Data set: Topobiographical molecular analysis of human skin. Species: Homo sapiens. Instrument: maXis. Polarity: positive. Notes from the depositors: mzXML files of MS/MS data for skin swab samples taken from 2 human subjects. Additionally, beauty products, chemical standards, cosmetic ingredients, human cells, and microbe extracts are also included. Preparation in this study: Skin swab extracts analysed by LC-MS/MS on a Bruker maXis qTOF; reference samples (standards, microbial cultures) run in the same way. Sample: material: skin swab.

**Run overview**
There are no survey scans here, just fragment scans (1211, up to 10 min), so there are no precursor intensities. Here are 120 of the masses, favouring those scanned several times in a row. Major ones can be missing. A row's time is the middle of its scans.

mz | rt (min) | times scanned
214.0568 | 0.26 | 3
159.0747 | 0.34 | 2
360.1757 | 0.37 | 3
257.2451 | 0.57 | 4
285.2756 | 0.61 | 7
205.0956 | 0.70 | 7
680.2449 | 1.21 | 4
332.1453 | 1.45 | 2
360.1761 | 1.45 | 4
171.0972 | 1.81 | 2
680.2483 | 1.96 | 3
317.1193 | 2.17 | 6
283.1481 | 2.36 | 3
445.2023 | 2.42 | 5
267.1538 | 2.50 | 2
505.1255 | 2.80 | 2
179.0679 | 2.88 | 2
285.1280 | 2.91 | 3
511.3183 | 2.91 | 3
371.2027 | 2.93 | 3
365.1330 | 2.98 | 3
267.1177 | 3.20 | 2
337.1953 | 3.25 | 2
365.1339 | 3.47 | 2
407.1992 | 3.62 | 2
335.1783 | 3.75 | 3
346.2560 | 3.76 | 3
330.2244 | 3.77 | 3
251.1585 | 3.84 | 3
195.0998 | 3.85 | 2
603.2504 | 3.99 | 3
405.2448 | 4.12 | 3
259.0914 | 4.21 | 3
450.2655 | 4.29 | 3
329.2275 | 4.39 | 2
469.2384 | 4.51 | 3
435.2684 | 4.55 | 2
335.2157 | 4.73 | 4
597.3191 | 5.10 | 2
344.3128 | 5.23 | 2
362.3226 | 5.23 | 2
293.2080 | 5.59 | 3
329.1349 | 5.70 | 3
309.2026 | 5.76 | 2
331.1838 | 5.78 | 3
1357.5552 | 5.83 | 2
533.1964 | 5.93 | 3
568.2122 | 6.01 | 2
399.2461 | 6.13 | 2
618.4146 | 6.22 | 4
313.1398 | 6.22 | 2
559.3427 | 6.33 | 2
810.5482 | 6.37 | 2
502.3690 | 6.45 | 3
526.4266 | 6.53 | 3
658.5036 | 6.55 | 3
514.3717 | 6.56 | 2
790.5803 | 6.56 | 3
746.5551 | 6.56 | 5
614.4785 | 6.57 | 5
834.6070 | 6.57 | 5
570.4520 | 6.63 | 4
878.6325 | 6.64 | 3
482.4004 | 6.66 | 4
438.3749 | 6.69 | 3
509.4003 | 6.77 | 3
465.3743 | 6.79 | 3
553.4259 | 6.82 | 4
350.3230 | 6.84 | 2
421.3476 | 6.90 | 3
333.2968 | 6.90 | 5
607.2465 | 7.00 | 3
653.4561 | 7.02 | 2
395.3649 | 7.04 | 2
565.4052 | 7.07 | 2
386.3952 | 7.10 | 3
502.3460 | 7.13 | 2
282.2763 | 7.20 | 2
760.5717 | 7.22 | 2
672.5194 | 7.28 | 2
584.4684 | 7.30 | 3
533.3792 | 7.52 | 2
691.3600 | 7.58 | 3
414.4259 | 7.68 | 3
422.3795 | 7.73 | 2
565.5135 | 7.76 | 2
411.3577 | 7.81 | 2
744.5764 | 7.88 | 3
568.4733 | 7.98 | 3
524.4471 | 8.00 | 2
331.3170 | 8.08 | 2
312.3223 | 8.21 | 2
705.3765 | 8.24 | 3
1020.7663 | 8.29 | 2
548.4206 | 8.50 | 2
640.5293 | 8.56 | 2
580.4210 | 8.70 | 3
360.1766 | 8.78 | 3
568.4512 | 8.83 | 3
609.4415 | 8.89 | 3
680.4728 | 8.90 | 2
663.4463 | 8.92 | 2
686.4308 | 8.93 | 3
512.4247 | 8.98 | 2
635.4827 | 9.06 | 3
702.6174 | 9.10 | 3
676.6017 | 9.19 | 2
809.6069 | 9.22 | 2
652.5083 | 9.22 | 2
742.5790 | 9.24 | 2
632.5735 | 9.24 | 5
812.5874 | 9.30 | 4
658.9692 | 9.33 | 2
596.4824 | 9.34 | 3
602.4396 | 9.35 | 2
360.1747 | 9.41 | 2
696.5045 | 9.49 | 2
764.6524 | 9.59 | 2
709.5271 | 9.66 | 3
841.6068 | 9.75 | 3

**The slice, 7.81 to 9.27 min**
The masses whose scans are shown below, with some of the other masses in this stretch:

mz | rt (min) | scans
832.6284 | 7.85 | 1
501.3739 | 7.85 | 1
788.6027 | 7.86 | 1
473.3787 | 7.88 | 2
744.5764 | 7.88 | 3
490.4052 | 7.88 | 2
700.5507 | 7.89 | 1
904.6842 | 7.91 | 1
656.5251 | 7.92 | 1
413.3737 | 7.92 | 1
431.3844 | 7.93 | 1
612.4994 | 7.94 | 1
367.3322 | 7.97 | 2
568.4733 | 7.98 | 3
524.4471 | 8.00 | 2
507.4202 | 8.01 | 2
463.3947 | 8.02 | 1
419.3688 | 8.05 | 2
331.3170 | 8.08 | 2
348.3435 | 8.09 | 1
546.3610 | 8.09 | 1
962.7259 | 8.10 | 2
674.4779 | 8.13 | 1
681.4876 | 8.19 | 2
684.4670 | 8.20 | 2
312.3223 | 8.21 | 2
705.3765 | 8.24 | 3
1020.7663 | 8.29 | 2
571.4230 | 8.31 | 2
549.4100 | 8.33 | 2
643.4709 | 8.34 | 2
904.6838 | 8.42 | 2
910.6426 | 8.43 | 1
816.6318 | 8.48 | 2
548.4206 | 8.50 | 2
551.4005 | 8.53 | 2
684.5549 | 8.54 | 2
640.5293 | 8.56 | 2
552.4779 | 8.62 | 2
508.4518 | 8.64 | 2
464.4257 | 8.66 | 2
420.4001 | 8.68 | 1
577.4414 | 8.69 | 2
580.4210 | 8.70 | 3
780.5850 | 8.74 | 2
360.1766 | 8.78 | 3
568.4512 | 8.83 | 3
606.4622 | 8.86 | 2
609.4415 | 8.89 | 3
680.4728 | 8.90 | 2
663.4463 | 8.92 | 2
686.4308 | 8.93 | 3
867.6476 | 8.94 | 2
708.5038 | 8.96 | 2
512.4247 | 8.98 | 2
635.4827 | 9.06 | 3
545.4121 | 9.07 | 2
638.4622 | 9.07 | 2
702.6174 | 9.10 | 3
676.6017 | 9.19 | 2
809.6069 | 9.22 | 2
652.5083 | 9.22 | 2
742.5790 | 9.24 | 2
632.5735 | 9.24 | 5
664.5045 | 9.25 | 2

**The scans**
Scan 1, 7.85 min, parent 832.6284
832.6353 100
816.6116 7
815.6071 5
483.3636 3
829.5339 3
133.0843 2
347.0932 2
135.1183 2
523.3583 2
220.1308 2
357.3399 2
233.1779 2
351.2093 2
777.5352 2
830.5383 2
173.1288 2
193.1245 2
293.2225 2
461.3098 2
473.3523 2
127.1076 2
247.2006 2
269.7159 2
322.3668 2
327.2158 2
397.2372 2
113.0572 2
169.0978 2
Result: Ion formula C42H90NO14+; adduct and structure open. This scan alone may not settle the call.

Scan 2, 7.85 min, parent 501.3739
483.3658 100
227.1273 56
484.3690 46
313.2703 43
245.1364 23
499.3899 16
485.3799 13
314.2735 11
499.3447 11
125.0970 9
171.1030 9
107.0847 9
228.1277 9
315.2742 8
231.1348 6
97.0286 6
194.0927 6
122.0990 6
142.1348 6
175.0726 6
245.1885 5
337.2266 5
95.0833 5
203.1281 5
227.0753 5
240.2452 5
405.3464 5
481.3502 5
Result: Best ion formula, uncertain: C28H53O7+.
Annotated peaks:
  483.3658 C28H51O6+
  313.2703 C19H37O3+
  245.1885 C17H25O+
  245.1364 C12H21O5+
  231.1348 C15H19O2+
  227.1273 C12H19O4+
  203.1281 C10H19O4+
  175.0726 C11H11O2+
  125.0970 C8H13O+
  107.0847 C8H11+
  97.0286 C5H5O2+
  95.0833 C7H11+

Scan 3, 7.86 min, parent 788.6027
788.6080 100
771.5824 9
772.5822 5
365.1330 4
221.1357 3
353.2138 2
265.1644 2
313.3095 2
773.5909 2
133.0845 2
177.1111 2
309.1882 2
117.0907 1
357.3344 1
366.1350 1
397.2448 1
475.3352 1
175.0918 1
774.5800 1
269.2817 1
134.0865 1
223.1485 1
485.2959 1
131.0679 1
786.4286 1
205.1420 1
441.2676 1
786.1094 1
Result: Best ion formula, uncertain: C40H86NO13+. This scan alone may not settle the call. (p = 0.88).
Annotated peaks:
  788.6080 C40H86NO13+ (precursor)
  772.5822 C39H82NO13+
  771.5824 C40H83O13+
  357.3344 C22H45O3+
  353.2138 C16H33O8+
  313.3095 C20H41O2+
  309.1882 C14H29O7+
  269.2817 C18H37O+
  265.1644 C12H25O6+
  223.1485 C17H19+
  221.1357 C10H21O5+
  205.1420 C10H21O4+
  177.1111 C8H17O4+
  133.0845 C6H13O3+
  131.0679 C6H11O3+
  117.0907 C6H13O2+

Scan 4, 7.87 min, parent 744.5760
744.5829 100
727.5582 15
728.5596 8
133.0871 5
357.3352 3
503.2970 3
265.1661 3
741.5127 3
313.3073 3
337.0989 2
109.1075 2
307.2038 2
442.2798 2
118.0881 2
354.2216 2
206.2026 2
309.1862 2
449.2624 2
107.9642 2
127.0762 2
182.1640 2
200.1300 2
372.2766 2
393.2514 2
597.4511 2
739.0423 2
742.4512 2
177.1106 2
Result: Best ion formula, uncertain: C38H82NO12+. This scan alone may not settle the call. (p = 0.86).
Annotated peaks:
  744.5829 C38H82NO12+ (precursor)
  727.5582 C38H79O12+
  597.4511 C31H65O10+
  372.2766 C20H38NO5+
  357.3352 C22H45O3+
  313.3073 C20H41O2+
  307.2038 C22H27O+
  177.1106 C8H17O4+
  127.0762 C7H11O2+

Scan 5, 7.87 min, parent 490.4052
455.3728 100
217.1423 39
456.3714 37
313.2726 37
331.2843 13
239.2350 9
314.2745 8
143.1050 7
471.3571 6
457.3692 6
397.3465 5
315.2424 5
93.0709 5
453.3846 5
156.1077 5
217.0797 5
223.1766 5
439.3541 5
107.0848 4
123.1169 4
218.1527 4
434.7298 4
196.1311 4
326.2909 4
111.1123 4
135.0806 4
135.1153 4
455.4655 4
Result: Best ion formula, uncertain: C27H56NO6+.
Annotated peaks:
  455.3728 C27H51O5+
  331.2843 C19H39O4+
  313.2726 C19H37O3+
  239.2350 C16H31O+
  218.1527 C14H20NO+
  217.1423 C11H21O4+
  196.1311 C11H18NO2+
  143.1050 C8H15O2+
  123.1169 C9H15+
  107.0848 C8H11+
  93.0709 C7H9+

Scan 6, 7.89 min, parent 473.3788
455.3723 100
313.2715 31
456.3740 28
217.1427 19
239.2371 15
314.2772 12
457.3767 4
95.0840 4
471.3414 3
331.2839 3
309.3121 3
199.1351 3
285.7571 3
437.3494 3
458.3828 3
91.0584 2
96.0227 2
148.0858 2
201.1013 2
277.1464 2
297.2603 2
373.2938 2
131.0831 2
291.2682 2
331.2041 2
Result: Best ion formula, uncertain: C27H53O6+.
Annotated peaks:
  455.3723 C27H51O5+
  313.2715 C19H37O3+
  239.2371 C16H31O+
  217.1427 C11H21O4+

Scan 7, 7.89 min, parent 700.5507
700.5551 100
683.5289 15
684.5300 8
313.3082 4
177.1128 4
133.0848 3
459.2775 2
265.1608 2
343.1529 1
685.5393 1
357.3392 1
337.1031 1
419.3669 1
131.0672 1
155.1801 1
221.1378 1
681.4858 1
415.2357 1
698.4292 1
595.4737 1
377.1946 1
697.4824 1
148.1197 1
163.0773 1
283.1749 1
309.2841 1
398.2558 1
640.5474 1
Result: Ion formula C36H78NO11+; adduct and structure open. (p = 0.97).
Annotated peaks:
  700.5551 C36H78NO11+ (precursor)
  684.5300 C35H74NO11+
  683.5289 C36H75O11+
  595.4737 C32H67O9+
  459.2775 C20H43O11+
  419.3669 C24H51O5+
  313.3082 C20H41O2+
  283.1749 C12H27O7+
  265.1608 C12H25O6+
  221.1378 C10H21O5+
  177.1128 C8H17O4+
  155.1801 C11H23+
  133.0848 C6H13O3+

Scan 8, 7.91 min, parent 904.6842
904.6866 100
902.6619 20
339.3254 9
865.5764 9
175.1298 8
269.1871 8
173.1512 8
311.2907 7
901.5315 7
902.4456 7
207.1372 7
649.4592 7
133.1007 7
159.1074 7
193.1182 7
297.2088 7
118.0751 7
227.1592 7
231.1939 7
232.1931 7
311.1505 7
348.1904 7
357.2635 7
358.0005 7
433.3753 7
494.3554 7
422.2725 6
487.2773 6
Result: Best ion formula, uncertain: C46H98NO15+. This ion alone may not settle the call.

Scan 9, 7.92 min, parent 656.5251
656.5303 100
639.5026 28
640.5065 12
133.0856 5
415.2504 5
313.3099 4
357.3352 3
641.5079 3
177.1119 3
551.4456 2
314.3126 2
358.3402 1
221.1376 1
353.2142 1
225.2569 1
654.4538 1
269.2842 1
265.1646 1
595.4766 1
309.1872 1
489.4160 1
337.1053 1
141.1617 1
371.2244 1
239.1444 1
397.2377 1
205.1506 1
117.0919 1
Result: C34H74NO10+; most likely C34H70O10 as [M+NH4]+. No structure assigned. (p = 0.81). Class: Organooxygen compounds.
Annotated peaks:
  656.5303 C34H74NO10+ (precursor)
  639.5026 C34H71O10+
  595.4766 C32H67O9+
  551.4456 C30H63O8+
  415.2504 C18H39O10+
  357.3352 C22H45O3+
  353.2142 C16H33O8+
  313.3099 C20H41O2+
  309.1872 C14H29O7+
  269.2842 C18H37O+
  265.1646 C12H25O6+
  225.2569 C16H33+
Chance of each structure for C34H70O10 [M+NH4]+:
  CCCCCCCCCCCCCCCCOCCOCCOCCOCCOCCOCCOCCOCCOCCO (51%)
  other (49%)

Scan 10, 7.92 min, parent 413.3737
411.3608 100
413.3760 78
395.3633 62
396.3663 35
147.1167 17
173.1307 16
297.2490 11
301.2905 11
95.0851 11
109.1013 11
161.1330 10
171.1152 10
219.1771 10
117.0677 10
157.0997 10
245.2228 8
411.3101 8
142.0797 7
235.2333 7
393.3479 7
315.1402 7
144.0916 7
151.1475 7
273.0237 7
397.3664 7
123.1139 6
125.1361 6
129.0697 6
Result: Best ion formula, uncertain: C29H49O+. This scan alone may not settle the call.

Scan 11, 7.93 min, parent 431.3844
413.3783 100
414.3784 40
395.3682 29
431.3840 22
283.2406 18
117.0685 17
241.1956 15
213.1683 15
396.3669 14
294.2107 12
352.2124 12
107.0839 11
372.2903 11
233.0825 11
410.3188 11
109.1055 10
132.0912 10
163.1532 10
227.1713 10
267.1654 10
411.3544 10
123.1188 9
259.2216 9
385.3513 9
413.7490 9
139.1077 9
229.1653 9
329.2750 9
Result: Best ion formula, uncertain: C29H51O2+. (p = 0.58).
Annotated peaks:
  431.3840 C29H51O2+ (precursor)
  413.3783 C29H49O+
  395.3682 C29H47+
  117.0685 C9H9+
  107.0839 C8H11+

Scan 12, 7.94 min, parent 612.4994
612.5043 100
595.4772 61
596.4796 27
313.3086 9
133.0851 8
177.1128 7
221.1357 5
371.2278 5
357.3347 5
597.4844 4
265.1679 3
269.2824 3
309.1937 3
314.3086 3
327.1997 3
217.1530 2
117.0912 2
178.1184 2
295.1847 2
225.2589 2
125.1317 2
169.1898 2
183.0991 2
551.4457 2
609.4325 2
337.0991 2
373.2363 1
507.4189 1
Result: Tentatively CCCCCCCCCCCCCCCCOCCOCCOCCOCCOCCOCCOCCOCCO or a related isomer (C32H66O9, [M+NH4]+). (p = 0.51).
Annotated peaks:
  612.5043 C32H70NO9+ (precursor)
  595.4772 C32H67O9+
  371.2278 C16H35O9+
  327.1997 C14H31O8+
  313.3086 C20H41O2+
  269.2824 C18H37O+

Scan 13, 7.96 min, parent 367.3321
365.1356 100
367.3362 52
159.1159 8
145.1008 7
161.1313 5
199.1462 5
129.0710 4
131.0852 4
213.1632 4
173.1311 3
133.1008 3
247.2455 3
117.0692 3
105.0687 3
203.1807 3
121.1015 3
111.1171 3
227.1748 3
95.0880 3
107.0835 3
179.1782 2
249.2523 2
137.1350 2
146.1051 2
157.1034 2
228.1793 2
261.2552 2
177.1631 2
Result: Best ion formula, uncertain: C27H43+. This scan alone may not settle the call.

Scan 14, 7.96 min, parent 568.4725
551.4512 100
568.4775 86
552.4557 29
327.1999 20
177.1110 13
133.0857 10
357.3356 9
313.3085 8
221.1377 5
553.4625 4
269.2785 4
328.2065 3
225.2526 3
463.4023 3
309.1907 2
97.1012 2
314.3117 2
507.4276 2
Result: Tentatively CCCCCCCCCCCCCCCCOCCOCCOCCOCCOCCOCCOCCO or a related isomer (C30H62O8, [M+NH4]+). (p = 0.51).
Annotated peaks:
  568.4775 C30H66NO8+ (precursor)
  551.4512 C30H63O8+
  327.1999 C14H31O8+

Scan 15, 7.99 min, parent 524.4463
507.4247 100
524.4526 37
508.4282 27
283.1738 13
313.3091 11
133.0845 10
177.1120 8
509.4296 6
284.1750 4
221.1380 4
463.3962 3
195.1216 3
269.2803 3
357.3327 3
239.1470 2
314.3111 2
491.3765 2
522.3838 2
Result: Tentatively CCCCCCCCCCCCCCCCOCCOCCOCCOCCOCCOCCO or a related isomer (C28H58O7, [M+NH4]+). (p = 0.51).
Annotated peaks:
  524.4526 C28H62NO7+ (precursor)
  507.4247 C28H59O7+
  283.1738 C12H27O7+

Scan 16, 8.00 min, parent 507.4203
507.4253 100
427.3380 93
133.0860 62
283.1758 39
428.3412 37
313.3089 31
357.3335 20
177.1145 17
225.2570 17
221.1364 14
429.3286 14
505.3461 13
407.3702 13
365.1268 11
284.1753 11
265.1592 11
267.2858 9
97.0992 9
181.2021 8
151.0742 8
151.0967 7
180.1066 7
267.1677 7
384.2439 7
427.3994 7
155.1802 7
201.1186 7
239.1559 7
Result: Appears at about the same time as scan 15, and the two masses fit one molecule, C28H58O7, as [M+NH4]+ there and [M+H]+ here. So this ion is probably C28H59O7+.
Annotated peaks:
  507.4253 C28H59O7+ (precursor)
  427.3380 C25H47O5+
  357.3335 C22H45O3+
  313.3089 C20H41O2+
  283.1758 C12H27O7+
  225.2570 C16H33+
  155.1802 C11H23+
  151.0967 C6H15O4+
  151.0742 C9H11O2+
  97.0992 C7H13+

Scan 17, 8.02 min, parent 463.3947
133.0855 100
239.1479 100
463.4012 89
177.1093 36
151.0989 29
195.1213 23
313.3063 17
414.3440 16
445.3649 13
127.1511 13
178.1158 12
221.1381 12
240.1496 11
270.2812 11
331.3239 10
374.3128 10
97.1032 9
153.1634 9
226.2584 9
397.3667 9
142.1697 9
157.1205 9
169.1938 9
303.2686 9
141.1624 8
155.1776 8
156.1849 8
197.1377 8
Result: Best ion formula, uncertain: C26H55O6+. This scan alone may not settle the call. (p = 0.78).
Annotated peaks:
  463.4012 C26H55O6+ (precursor)
  397.3667 C25H49O3+
  313.3063 C20H41O2+
  239.1479 C10H23O6+
  195.1213 C8H19O5+
  169.1938 C12H25+
  157.1205 C9H17O2+
  155.1776 C11H23+
  153.1634 C11H21+
  141.1624 C10H21+
Chance of each structure for C26H54O6 [M+H]+:
  2-[2-[2-[2-(2-hexadecoxyethoxy)ethoxy]ethoxy]ethoxy]ethanol, CCCCCCCCCCCCCCCCOCCOCCOCCOCCOCCO (27%)
  CCCCCCCCCCOCCOCCOCCOCCOCCOCCCCCC (7%)
  CCCCCCCCOCCOCCOCCOCCOCCOCCCCCCCC (4%)
  CCCCCCCCC(CCCCCC)COCCOCCOCCOCCOCCO (4%)
  CCCCCCCCCCCCOCCOCCOCCOCCOCCOCCCC (3%)
  other (55%)

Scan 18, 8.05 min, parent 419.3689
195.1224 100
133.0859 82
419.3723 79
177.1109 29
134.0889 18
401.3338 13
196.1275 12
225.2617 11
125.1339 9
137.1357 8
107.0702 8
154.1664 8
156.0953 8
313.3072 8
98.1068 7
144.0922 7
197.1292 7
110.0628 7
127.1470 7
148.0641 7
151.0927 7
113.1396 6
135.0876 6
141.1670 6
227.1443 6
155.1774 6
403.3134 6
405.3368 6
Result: C24H51O5+; most likely C24H50O5 as [M+H]+. No structure assigned. This scan alone may not settle the call. (p = 0.72).
Annotated peaks:
  419.3723 C24H51O5+ (precursor)
  313.3072 C20H41O2+
  195.1224 C8H19O5+
  155.1774 C11H23+
  127.1470 C9H19+
  107.0702 C4H11O3+
Chance of each structure for C24H50O5 [M+H]+:
  2-[2-[2-(2-hexadecoxyethoxy)ethoxy]ethoxy]ethanol, CCCCCCCCCCCCCCCCOCCOCCOCCOCCO (28%)
  2-[2-[2-(2-hexadecan-6-yloxyethoxy)ethoxy]ethoxy]ethanol, CCCCCCCCCCC(CCCCC)OCCOCCOCCOCCO (4%)
  CCCCCCC(CCC(CC)CCCC)OCCOCCOCCOCCO (4%)
  2-[2-[2-(2-hexadecan-5-yloxyethoxy)ethoxy]ethoxy]ethanol, CCCCCCCCCCCC(CCCC)OCCOCCOCCOCCO (3%)
  other (61%)

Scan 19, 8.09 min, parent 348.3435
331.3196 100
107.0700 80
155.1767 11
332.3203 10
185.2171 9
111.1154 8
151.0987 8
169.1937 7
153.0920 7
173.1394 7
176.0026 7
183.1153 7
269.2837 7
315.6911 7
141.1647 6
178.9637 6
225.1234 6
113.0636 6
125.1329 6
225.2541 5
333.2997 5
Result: C20H46NO3+; most likely C20H42O3 as [M+NH4]+. No structure assigned. This scan alone may not settle the call. (p = 0.84).
Annotated peaks:
  331.3196 C20H43O3+
  269.2837 C18H37O+
  169.1937 C12H25+
  155.1767 C11H23+
  141.1647 C10H21+
  125.1329 C9H17+
  111.1154 C8H15+
  107.0700 C4H11O3+
Chance of each structure for C20H42O3 [M+NH4]+:
  2-(2-hexadecoxyethoxy)ethanol, CCCCCCCCCCCCCCCCOCCOCCO (28%)
  other (72%)

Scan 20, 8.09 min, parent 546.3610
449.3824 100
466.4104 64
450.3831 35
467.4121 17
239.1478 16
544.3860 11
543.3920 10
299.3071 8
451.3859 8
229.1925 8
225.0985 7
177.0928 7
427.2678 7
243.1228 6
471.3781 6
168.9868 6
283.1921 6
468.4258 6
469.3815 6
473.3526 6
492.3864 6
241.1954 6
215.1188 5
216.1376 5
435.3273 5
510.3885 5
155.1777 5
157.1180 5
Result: Best ion formula, uncertain: C25H56NO9S+. This scan alone may not settle the call.

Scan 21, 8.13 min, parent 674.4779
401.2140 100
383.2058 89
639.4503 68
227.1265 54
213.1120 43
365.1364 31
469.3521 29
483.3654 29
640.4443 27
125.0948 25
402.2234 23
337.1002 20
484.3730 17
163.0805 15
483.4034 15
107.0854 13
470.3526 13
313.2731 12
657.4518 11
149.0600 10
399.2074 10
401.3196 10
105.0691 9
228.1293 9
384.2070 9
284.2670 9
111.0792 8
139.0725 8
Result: Ion formula C36H68NO10+; adduct and structure open. (p = 0.96).
Annotated peaks:
  657.4518 C36H65O10+
  640.4443 C35H62NO9+
  639.4503 C36H63O9+
  483.4034 C29H55O5+
  483.3654 C28H51O6+
  469.3521 C27H49O6+
  401.3196 C23H45O5+
  401.2140 C20H33O8+
  313.2731 C19H37O3+
  227.1265 C12H19O4+
  213.1120 C11H17O4+
  149.0600 C9H9O2+
  125.0948 C8H13O+
  111.0792 C7H11O+
  107.0854 C8H11+
  105.0691 C8H9+

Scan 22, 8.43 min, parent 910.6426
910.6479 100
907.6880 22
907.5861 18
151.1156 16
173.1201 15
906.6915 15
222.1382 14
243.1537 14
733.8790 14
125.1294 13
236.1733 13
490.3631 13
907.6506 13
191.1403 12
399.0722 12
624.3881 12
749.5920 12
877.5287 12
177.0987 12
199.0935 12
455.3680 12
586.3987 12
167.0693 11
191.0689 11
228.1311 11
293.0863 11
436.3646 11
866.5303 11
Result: Best ion formula, uncertain: C54H88NO10+. This ion alone may not settle the call.

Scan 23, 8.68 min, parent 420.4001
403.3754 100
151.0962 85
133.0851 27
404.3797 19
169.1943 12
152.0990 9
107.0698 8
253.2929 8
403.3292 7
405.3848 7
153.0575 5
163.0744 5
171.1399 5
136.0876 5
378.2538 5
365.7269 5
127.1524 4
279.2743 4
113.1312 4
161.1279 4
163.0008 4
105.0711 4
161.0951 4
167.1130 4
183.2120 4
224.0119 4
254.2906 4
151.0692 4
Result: Best ion formula, uncertain: C24H54NO4+. This scan alone may not settle the call. (p = 0.66).
Annotated peaks:
  403.3754 C24H51O4+
  169.1943 C12H25+
  151.0962 C6H15O4+
  113.1312 C8H17+
  107.0698 C4H11O3+
Chance of each structure for C24H50O4 [M+NH4]+:
  2-[2-(2-octadecoxyethoxy)ethoxy]ethanol, CCCCCCCCCCCCCCCCCCOCCOCCOCCO (28%)
  other (72%)

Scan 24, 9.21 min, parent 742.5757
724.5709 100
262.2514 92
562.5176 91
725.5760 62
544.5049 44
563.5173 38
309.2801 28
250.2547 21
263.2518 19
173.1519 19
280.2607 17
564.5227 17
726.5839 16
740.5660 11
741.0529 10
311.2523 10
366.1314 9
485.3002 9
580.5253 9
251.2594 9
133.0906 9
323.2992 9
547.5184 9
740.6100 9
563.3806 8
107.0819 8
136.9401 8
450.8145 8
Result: C42H80NO9+; most likely C42H79NO9 as [M+H]+. No structure assigned. (p = 0.94). Class: Sphingolipids.
Annotated peaks:
  724.5709 C42H78NO8+
  580.5253 C36H70NO4+
  563.5173 C40H67O+
  562.5176 C36H68NO3+
  547.5184 C40H67+
  544.5049 C36H66NO2+
  309.2801 C20H37O2+
  280.2607 C18H34NO+
  262.2514 C18H32N+
  173.1519 C10H21O2+

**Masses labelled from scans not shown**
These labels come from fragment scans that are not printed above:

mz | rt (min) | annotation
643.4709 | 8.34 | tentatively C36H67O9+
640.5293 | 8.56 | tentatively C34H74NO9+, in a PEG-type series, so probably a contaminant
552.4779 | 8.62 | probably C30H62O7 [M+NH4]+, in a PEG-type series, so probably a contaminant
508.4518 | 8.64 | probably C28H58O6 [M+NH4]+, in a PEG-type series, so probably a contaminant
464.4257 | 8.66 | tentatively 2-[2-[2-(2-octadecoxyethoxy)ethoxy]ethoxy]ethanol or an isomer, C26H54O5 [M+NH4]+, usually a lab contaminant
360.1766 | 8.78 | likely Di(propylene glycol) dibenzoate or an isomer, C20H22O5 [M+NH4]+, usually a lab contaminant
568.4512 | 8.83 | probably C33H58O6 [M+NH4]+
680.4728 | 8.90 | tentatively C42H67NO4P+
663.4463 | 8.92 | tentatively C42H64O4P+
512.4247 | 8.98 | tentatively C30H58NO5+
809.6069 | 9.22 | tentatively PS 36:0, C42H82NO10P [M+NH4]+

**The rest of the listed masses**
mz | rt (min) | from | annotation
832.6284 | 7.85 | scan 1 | probably C42H90NO14+, in a PEG-type series, so probably a contaminant
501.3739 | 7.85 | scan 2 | tentatively C28H53O7+
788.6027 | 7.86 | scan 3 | tentatively C40H86NO13+, in a PEG-type series, so probably a contaminant
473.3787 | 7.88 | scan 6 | tentatively C27H53O6+
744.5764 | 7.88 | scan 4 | tentatively C38H82NO12+, in a PEG-type series, so probably a contaminant
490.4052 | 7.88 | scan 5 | tentatively C27H56NO6+
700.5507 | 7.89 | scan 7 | C36H78NO11+, in a PEG-type series, so probably a contaminant
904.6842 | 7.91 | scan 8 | tentatively C46H98NO15+
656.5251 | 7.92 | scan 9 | probably C34H70O10 [M+NH4]+, in a PEG-type series, so probably a contaminant
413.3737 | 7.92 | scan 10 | tentatively C29H49O+
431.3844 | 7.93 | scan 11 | tentatively C29H51O2+
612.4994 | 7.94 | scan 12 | tentatively CCCCCCCCCCCCCCCCOCCOCCOCCOCCOCCOCCOCCOCCO or an isomer, C32H66O9 [M+NH4]+, usually a lab contaminant
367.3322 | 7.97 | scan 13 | tentatively C27H43+
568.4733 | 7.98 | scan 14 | tentatively CCCCCCCCCCCCCCCCOCCOCCOCCOCCOCCOCCOCCO or an isomer, C30H62O8 [M+NH4]+, usually a lab contaminant
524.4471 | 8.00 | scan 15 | tentatively CCCCCCCCCCCCCCCCOCCOCCOCCOCCOCCOCCO or an isomer, C28H58O7 [M+NH4]+, usually a lab contaminant
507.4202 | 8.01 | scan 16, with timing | probably [M+H]+ of the molecule that gives 524.4471 (tentatively CCCCCCCCCCCCCCCCOCCOCCOCCOCCOCCOCCO or an isomer), usually a lab contaminant
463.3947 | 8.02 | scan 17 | tentatively C26H55O6+
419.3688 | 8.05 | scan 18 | probably C24H50O5 [M+H]+
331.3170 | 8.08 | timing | probably [M+H]+ of the molecule that gives 348.3435 (C20H42O3)
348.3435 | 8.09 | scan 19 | probably C20H42O3 [M+NH4]+
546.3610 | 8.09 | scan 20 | tentatively C25H56NO9S+
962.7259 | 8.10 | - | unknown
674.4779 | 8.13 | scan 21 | C36H68NO10+
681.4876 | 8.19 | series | likely an ethoxylated polymer, in a series 44.026 Da apart in neutral mass
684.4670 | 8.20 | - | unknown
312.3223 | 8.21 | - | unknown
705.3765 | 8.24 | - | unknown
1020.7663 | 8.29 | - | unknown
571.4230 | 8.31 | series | likely an ethoxylated polymer, in a series 44.026 Da apart in neutral mass
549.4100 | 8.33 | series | likely an ethoxylated polymer, in a series 44.026 Da apart in neutral mass
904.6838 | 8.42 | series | likely an ethoxylated polymer, in a series 44.026 Da apart in neutral mass
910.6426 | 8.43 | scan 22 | tentatively C54H88NO10+
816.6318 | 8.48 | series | likely an ethoxylated polymer, in a series 44.026 Da apart in neutral mass
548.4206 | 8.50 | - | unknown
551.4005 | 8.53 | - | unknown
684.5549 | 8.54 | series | likely an ethoxylated polymer, in a series 44.026 Da apart in neutral mass
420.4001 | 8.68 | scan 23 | tentatively C24H54NO4+, in a PEG-type series, so probably a contaminant
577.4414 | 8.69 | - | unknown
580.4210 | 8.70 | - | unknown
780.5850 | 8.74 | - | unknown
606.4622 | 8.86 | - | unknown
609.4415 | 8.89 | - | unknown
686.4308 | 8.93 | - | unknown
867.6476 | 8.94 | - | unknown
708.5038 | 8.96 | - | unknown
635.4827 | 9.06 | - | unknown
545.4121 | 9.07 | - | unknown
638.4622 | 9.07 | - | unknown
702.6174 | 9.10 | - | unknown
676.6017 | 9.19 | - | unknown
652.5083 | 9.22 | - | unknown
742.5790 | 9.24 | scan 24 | probably C42H79NO9 [M+H]+
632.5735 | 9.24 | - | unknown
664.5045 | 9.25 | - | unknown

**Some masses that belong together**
- At 8.00 min, 2 masses probably come from one molecule, tentatively CCCCCCCCCCCCCCCCOCCOCCOCCOCCOCCOCCO or an isomer (C28H58O7), usually a lab contaminant: 524.4471 [M+NH4]+ and 507.4202 [M+H]+.
- At 8.09 min, 2 masses probably come from one molecule, C20H42O3: 348.3435 [M+NH4]+ and 331.3170 [M+H]+.